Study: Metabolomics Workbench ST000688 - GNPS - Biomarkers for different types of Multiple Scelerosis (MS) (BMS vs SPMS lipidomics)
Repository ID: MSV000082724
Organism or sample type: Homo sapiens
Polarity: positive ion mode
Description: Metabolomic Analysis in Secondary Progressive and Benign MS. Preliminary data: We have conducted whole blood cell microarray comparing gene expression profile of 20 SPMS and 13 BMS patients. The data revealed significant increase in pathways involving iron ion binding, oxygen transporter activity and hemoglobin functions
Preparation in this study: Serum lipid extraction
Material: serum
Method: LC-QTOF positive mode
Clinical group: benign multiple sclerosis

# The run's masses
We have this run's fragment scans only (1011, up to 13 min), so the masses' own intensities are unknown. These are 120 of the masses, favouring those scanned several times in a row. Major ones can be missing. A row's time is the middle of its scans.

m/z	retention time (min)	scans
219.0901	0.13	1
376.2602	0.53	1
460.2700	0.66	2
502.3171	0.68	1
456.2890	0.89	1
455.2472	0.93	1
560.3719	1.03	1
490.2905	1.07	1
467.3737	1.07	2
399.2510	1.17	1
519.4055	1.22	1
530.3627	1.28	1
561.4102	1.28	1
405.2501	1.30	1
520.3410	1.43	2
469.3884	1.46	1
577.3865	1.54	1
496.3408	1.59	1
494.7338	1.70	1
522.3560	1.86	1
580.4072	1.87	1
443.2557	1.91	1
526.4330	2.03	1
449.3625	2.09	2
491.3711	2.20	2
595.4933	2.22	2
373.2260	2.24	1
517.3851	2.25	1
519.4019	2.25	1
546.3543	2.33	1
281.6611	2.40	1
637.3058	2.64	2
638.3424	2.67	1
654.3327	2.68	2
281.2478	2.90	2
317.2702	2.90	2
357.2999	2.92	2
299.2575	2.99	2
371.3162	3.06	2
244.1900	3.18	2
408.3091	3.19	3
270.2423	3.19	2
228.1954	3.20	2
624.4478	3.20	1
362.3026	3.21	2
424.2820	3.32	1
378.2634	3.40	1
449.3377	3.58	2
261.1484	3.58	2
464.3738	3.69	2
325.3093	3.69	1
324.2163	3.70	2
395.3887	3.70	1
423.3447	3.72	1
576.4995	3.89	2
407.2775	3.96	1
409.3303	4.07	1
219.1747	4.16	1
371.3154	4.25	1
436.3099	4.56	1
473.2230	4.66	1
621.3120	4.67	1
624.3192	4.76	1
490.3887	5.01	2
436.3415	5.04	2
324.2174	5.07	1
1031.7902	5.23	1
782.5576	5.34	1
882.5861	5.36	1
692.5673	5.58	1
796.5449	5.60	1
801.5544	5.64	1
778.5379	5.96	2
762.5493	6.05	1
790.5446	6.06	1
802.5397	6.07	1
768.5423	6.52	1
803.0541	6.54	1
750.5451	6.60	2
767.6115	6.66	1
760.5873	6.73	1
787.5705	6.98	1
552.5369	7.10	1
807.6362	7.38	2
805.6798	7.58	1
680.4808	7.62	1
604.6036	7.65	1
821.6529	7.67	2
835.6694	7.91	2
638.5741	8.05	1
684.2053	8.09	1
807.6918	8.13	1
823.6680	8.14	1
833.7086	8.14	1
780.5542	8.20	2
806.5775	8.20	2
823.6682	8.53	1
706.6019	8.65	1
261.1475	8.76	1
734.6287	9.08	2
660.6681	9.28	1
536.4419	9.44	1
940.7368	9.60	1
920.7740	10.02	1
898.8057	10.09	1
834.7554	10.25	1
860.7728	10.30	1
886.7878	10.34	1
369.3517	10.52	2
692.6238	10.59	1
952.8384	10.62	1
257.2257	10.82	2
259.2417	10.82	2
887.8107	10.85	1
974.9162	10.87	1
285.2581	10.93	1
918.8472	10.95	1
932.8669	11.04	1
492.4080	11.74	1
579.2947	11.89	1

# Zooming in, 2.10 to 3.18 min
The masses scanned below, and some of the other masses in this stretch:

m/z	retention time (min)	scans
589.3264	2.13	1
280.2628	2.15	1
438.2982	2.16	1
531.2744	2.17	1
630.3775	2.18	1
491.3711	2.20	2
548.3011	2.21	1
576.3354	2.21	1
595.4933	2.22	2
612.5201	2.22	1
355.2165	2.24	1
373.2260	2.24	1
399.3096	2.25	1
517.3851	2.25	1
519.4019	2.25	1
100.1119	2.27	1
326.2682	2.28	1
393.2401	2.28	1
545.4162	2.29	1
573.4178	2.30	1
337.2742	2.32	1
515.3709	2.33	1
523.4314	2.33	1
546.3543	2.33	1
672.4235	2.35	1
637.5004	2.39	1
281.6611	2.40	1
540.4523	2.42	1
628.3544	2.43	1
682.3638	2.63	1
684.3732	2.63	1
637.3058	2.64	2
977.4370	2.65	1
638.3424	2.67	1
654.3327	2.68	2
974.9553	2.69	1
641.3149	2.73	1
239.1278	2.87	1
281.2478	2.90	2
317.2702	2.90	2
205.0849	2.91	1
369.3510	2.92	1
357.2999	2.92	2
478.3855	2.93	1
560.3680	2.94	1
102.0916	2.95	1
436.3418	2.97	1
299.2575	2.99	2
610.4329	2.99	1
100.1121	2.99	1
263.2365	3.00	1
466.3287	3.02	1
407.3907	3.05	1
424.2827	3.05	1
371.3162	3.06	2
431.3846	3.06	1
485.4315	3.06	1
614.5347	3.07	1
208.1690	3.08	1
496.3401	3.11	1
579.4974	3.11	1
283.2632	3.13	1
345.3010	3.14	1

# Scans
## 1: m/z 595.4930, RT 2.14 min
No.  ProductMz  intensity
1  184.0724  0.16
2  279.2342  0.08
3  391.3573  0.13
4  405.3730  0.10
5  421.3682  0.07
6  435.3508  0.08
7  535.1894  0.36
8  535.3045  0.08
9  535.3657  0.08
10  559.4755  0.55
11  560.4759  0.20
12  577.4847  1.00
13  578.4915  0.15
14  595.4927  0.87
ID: Ion formula probably C36H67O6+.

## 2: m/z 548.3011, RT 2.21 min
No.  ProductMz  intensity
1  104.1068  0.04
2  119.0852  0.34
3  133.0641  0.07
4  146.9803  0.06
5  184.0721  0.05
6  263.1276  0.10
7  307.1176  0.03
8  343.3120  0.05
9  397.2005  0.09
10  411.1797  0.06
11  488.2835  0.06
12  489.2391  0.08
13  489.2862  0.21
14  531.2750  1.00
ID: Ion formula probably C33H42NO6+. This scan alone may not settle the call.

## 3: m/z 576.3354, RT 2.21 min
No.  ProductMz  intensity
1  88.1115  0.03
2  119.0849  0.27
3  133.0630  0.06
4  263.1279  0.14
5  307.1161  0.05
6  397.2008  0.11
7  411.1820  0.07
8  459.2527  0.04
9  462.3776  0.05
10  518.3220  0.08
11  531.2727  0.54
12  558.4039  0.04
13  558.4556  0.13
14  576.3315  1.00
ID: Neutral losses: C2H7N to 531.2727. Fragments with one fitting formula: 119.0849 C9H11+, 88.1115 C5H14N+.

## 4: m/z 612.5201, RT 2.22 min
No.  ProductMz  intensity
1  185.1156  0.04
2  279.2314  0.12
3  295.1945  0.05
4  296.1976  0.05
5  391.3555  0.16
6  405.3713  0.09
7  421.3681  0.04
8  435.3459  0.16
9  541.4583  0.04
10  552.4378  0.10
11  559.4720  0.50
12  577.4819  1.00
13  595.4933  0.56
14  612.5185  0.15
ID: Neutral losses: NH3 to 595.4933, H2O + NH3 to 577.4819. Assigned ions: 595.4933 C36H67O6+, 577.4819 C36H65O5+, 559.4720 C36H63O4+. C36H70NO6+; most likely C36H66O6 as [M+NH4]+. No structure assigned.

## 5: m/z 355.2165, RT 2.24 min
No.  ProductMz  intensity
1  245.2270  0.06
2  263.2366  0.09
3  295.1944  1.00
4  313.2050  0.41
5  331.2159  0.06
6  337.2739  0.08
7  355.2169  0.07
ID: Neutral losses: C2H2O to 313.2050, C2H4O2 to 295.1944. Tentative formulas, best first: C17H31N4O2S+, score 0.09.

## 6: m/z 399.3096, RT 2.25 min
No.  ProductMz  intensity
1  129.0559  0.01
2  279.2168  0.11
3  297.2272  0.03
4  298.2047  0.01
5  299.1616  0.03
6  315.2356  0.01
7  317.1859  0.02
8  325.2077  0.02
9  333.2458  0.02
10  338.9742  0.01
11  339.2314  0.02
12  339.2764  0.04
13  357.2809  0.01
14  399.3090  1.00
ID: Ion formula probably C21H44NaO5+. This ion alone may not settle the call.

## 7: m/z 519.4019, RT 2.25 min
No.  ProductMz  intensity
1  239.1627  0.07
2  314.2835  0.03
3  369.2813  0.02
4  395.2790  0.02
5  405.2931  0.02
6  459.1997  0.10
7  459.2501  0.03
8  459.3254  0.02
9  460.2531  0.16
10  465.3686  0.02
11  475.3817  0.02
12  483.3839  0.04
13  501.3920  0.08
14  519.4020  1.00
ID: Neutral losses: 3 H2O to 465.3686.

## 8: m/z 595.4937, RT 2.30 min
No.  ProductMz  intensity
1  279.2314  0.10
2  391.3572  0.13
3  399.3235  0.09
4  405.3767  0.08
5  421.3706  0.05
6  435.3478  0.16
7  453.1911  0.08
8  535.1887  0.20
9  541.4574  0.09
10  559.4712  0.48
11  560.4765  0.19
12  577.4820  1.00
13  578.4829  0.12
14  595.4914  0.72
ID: Appears at about the same time as scan 4, and together they fit one molecule, C36H66O6, as [M+NH4]+ there and [M+H]+ here. So this ion is probably C36H67O6+.

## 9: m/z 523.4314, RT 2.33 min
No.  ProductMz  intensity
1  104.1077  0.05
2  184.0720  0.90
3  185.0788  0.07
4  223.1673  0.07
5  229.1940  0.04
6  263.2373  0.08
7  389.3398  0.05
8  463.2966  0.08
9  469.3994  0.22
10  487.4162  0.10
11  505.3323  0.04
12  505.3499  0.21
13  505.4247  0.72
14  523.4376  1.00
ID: Neutral losses: 3 H2O to 469.3994. Fragments with one fitting formula: 104.1077 C5H14NO+.

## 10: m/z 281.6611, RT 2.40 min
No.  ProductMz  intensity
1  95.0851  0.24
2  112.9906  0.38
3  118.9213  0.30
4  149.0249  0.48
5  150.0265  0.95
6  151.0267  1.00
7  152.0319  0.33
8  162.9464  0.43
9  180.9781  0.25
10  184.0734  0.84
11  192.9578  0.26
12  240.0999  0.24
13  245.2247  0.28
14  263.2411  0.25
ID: No annotation.

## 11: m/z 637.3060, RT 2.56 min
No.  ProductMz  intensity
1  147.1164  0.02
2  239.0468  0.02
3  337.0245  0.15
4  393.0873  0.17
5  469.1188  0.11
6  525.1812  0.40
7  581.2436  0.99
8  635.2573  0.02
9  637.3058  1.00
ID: Ion formula probably C33H51O8P2+. This ion alone may not settle the call.

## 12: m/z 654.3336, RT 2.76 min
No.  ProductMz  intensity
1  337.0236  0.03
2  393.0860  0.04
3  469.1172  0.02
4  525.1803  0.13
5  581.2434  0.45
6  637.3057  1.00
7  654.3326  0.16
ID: Neutral losses: NH3 to 637.3057. Ion formula probably C33H54NO8P2+.
Candidates for C33H50O8P2 [M+NH4]+, with the chance of each:
- CC(C)(C)c1ccc(OP2(=O)OCC3(CO2)COP(=O)(Oc2ccc(C(C)(C)C)cc2C(C)(C)C)OC3)c(C(C)(C)C)c1, p=0.38
- something else, p=0.62

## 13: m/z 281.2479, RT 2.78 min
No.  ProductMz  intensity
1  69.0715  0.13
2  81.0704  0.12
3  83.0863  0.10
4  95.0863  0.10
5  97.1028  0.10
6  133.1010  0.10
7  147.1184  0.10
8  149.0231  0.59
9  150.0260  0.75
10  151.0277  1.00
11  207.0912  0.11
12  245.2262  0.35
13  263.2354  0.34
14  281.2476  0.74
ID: Neutral losses: H2O to 263.2354, 2 H2O to 245.2262. Ion formula C18H33O2+; adduct and structure open. This scan alone may not settle the call. Much of the strong signal is not assigned to this ion.

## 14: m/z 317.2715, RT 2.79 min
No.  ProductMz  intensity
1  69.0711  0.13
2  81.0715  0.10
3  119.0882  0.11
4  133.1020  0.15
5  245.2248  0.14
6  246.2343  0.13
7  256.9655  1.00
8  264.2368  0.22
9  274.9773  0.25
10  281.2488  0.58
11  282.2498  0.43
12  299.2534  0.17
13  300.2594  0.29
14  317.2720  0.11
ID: Neutral losses: 2 H2O to 281.2488. Ion formula probably C18H37O4+. This scan alone may not settle the call. Much of the strong signal is not assigned to this ion.

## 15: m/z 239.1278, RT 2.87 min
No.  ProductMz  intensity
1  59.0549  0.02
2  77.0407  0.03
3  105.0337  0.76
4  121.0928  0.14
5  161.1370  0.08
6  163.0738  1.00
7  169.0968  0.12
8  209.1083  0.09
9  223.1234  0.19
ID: Tentative formulas, best first: C13H19O4+, score 0.50.

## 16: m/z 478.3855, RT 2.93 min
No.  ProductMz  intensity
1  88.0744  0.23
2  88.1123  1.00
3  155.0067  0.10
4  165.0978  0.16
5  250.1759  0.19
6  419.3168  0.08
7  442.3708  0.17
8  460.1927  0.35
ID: Fragments with one fitting formula: 88.1123 C5H14N+, 88.0744 C4H10NO+.

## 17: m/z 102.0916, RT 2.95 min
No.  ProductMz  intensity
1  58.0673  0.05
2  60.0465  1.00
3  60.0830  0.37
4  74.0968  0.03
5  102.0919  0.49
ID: Ion formula probably C5H12NO+.

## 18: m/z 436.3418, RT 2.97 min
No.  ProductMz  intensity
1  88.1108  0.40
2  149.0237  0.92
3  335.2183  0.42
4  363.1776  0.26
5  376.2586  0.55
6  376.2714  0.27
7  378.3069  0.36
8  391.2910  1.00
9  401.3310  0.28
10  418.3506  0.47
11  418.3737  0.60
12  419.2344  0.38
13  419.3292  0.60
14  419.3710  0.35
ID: Fragments with one fitting formula: 88.1108 C5H14N+.

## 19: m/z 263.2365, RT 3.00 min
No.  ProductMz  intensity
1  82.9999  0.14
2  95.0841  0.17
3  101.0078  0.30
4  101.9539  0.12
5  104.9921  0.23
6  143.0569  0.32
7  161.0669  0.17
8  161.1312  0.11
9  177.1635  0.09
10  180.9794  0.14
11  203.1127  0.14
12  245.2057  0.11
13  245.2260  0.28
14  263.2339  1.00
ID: Ion formula probably C18H31O+.

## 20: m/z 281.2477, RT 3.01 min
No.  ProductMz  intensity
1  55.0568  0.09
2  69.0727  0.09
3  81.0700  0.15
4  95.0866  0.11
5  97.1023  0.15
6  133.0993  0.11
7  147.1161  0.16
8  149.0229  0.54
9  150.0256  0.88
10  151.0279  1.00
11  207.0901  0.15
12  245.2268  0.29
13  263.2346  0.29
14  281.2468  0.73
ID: Neutral losses: H2O to 263.2346. Ion formula C18H33O2+; adduct and structure open. This scan alone may not settle the call. Much of the strong signal is not assigned to this ion.

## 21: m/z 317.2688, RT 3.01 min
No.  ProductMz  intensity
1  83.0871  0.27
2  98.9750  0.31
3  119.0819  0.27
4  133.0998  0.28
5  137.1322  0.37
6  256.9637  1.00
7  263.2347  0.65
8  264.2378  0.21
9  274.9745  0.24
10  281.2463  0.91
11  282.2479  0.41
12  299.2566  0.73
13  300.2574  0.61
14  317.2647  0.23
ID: Neutral losses: H2O to 299.2566, 2 H2O to 281.2463, 3 H2O to 263.2347. C18H37O4+; most likely C18H36O4 as [M+H]+. No structure assigned.

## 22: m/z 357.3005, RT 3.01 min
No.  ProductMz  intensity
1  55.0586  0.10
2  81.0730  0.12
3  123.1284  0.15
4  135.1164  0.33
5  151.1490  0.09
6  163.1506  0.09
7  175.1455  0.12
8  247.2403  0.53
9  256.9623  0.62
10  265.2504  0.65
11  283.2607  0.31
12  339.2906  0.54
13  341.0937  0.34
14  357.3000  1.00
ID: Lipid MG 18:1 (C21H40O4, [M+H]+); chains and positions are not fixed. This scan alone may not settle the call.

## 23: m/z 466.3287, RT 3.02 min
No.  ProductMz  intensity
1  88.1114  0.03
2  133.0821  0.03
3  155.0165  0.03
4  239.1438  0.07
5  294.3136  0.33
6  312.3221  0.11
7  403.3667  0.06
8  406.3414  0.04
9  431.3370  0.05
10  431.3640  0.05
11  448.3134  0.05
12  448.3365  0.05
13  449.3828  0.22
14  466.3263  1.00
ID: Neutral losses: H2O to 448.3134. Ion formula probably C23H49NO6P+. This scan alone may not settle the call.

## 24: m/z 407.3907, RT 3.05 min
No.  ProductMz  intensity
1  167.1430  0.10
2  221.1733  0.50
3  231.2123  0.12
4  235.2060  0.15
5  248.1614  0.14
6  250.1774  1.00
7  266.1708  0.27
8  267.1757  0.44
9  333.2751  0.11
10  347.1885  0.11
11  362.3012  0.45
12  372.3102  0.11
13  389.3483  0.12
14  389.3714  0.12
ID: Unassigned.

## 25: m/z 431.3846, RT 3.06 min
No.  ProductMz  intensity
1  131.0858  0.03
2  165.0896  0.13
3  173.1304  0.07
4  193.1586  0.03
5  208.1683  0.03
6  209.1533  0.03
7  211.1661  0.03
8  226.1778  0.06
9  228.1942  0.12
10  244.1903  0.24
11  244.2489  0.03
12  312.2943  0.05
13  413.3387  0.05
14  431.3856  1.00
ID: Fragments with one fitting formula: 131.0858 C10H11+. Tentative formulas, best first: C24H51N2O4+, score 0.30.

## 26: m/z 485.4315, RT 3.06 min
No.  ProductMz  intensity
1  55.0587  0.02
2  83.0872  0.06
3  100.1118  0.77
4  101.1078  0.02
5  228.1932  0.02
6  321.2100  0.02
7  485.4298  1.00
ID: Ion formula probably C28H57N2O4+.

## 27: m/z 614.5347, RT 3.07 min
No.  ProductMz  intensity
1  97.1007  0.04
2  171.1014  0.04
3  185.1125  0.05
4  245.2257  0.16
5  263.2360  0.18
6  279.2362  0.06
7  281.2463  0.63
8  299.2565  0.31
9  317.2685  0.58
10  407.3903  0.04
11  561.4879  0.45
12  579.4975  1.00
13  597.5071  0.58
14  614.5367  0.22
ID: Neutral losses: NH3 to 597.5071. C36H72NO6+; most likely C36H68O6 as [M+NH4]+. No structure assigned.

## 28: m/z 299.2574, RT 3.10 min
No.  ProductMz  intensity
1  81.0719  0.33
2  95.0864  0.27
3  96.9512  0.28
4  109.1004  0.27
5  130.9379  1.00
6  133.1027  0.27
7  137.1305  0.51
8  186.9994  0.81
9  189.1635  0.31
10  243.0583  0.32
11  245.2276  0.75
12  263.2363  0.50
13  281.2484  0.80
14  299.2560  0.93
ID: Ion formula probably C18H35O3+. This scan alone may not settle the call.

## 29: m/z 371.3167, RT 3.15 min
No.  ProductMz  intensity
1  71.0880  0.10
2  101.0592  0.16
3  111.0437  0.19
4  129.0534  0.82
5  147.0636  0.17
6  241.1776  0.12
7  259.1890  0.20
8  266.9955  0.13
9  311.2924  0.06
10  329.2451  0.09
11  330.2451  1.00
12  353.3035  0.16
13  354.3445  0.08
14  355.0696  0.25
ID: Neutral losses: H2O to 353.3035. C22H43O4+; most likely C22H42O4 as [M+H]+. No structure assigned.

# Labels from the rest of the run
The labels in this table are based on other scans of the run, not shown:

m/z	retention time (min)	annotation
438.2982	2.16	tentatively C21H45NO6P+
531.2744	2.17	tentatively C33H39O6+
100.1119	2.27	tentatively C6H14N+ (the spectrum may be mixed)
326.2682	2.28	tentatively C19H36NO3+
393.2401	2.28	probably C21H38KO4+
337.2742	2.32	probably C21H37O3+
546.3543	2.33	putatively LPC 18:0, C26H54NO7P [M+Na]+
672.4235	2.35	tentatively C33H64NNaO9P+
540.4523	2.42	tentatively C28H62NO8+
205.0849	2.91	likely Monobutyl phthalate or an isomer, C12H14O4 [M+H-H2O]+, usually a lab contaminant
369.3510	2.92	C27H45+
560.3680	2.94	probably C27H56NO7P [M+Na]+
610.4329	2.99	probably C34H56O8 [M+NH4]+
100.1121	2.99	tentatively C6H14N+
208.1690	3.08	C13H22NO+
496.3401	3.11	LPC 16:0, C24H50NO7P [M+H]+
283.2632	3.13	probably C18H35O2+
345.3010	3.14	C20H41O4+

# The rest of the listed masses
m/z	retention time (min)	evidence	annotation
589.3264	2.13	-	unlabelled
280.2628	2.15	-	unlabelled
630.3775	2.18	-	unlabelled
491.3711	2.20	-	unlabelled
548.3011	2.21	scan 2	tentatively C33H42NO6+
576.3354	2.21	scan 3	unlabelled
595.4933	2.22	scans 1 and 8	probably C36H66O6 [M+H]+
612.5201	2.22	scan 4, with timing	probably [M+NH4]+ of the molecule that gives 595.4933 (C36H66O6)
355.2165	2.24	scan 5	unlabelled
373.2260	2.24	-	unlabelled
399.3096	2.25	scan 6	tentatively C21H44NaO5+
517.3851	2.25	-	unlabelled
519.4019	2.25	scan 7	unlabelled
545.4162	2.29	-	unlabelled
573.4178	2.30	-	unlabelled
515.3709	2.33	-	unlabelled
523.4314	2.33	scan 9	unlabelled
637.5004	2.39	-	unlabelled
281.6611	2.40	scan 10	unlabelled
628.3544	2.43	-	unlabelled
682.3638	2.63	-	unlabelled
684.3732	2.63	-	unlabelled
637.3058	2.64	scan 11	tentatively C33H51O8P2+
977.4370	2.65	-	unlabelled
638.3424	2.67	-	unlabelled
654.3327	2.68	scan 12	tentatively C33H54NO8P2+
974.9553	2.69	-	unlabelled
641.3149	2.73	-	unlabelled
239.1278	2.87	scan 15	unlabelled
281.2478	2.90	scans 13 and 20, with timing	probably [M+H-2H2O]+ of the molecule that gives 317.2702 (C18H36O4)
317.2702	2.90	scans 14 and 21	probably C18H36O4 [M+H]+
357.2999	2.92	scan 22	likely MG 18:1, C21H40O4 [M+H]+
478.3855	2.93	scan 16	unlabelled
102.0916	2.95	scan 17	tentatively C5H12NO+
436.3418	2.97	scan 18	unlabelled
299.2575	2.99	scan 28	tentatively C18H35O3+
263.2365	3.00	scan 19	tentatively C18H31O+
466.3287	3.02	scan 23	tentatively C23H49NO6P+
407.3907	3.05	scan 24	unlabelled
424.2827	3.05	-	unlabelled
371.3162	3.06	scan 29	probably C22H42O4 [M+H]+
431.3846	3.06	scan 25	unlabelled
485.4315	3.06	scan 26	tentatively C28H57N2O4+
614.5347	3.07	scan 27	probably C36H68O6 [M+NH4]+
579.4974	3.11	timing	probably [M+H-H2O]+ of the molecule that gives 614.5347 (C36H68O6)

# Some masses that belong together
- At 2.22 min, 2 masses probably come from one molecule, C36H66O6: 595.4933 [M+H]+ and 612.5201 [M+NH4]+.
- At 2.90 min, 2 masses probably come from one molecule, C18H36O4: 317.2702 [M+H]+ and 281.2478 [M+H-2H2O]+.
- At 3.07 min, 2 masses probably come from one molecule, C36H68O6: 614.5347 [M+NH4]+ and 579.4974 [M+H-H2O]+.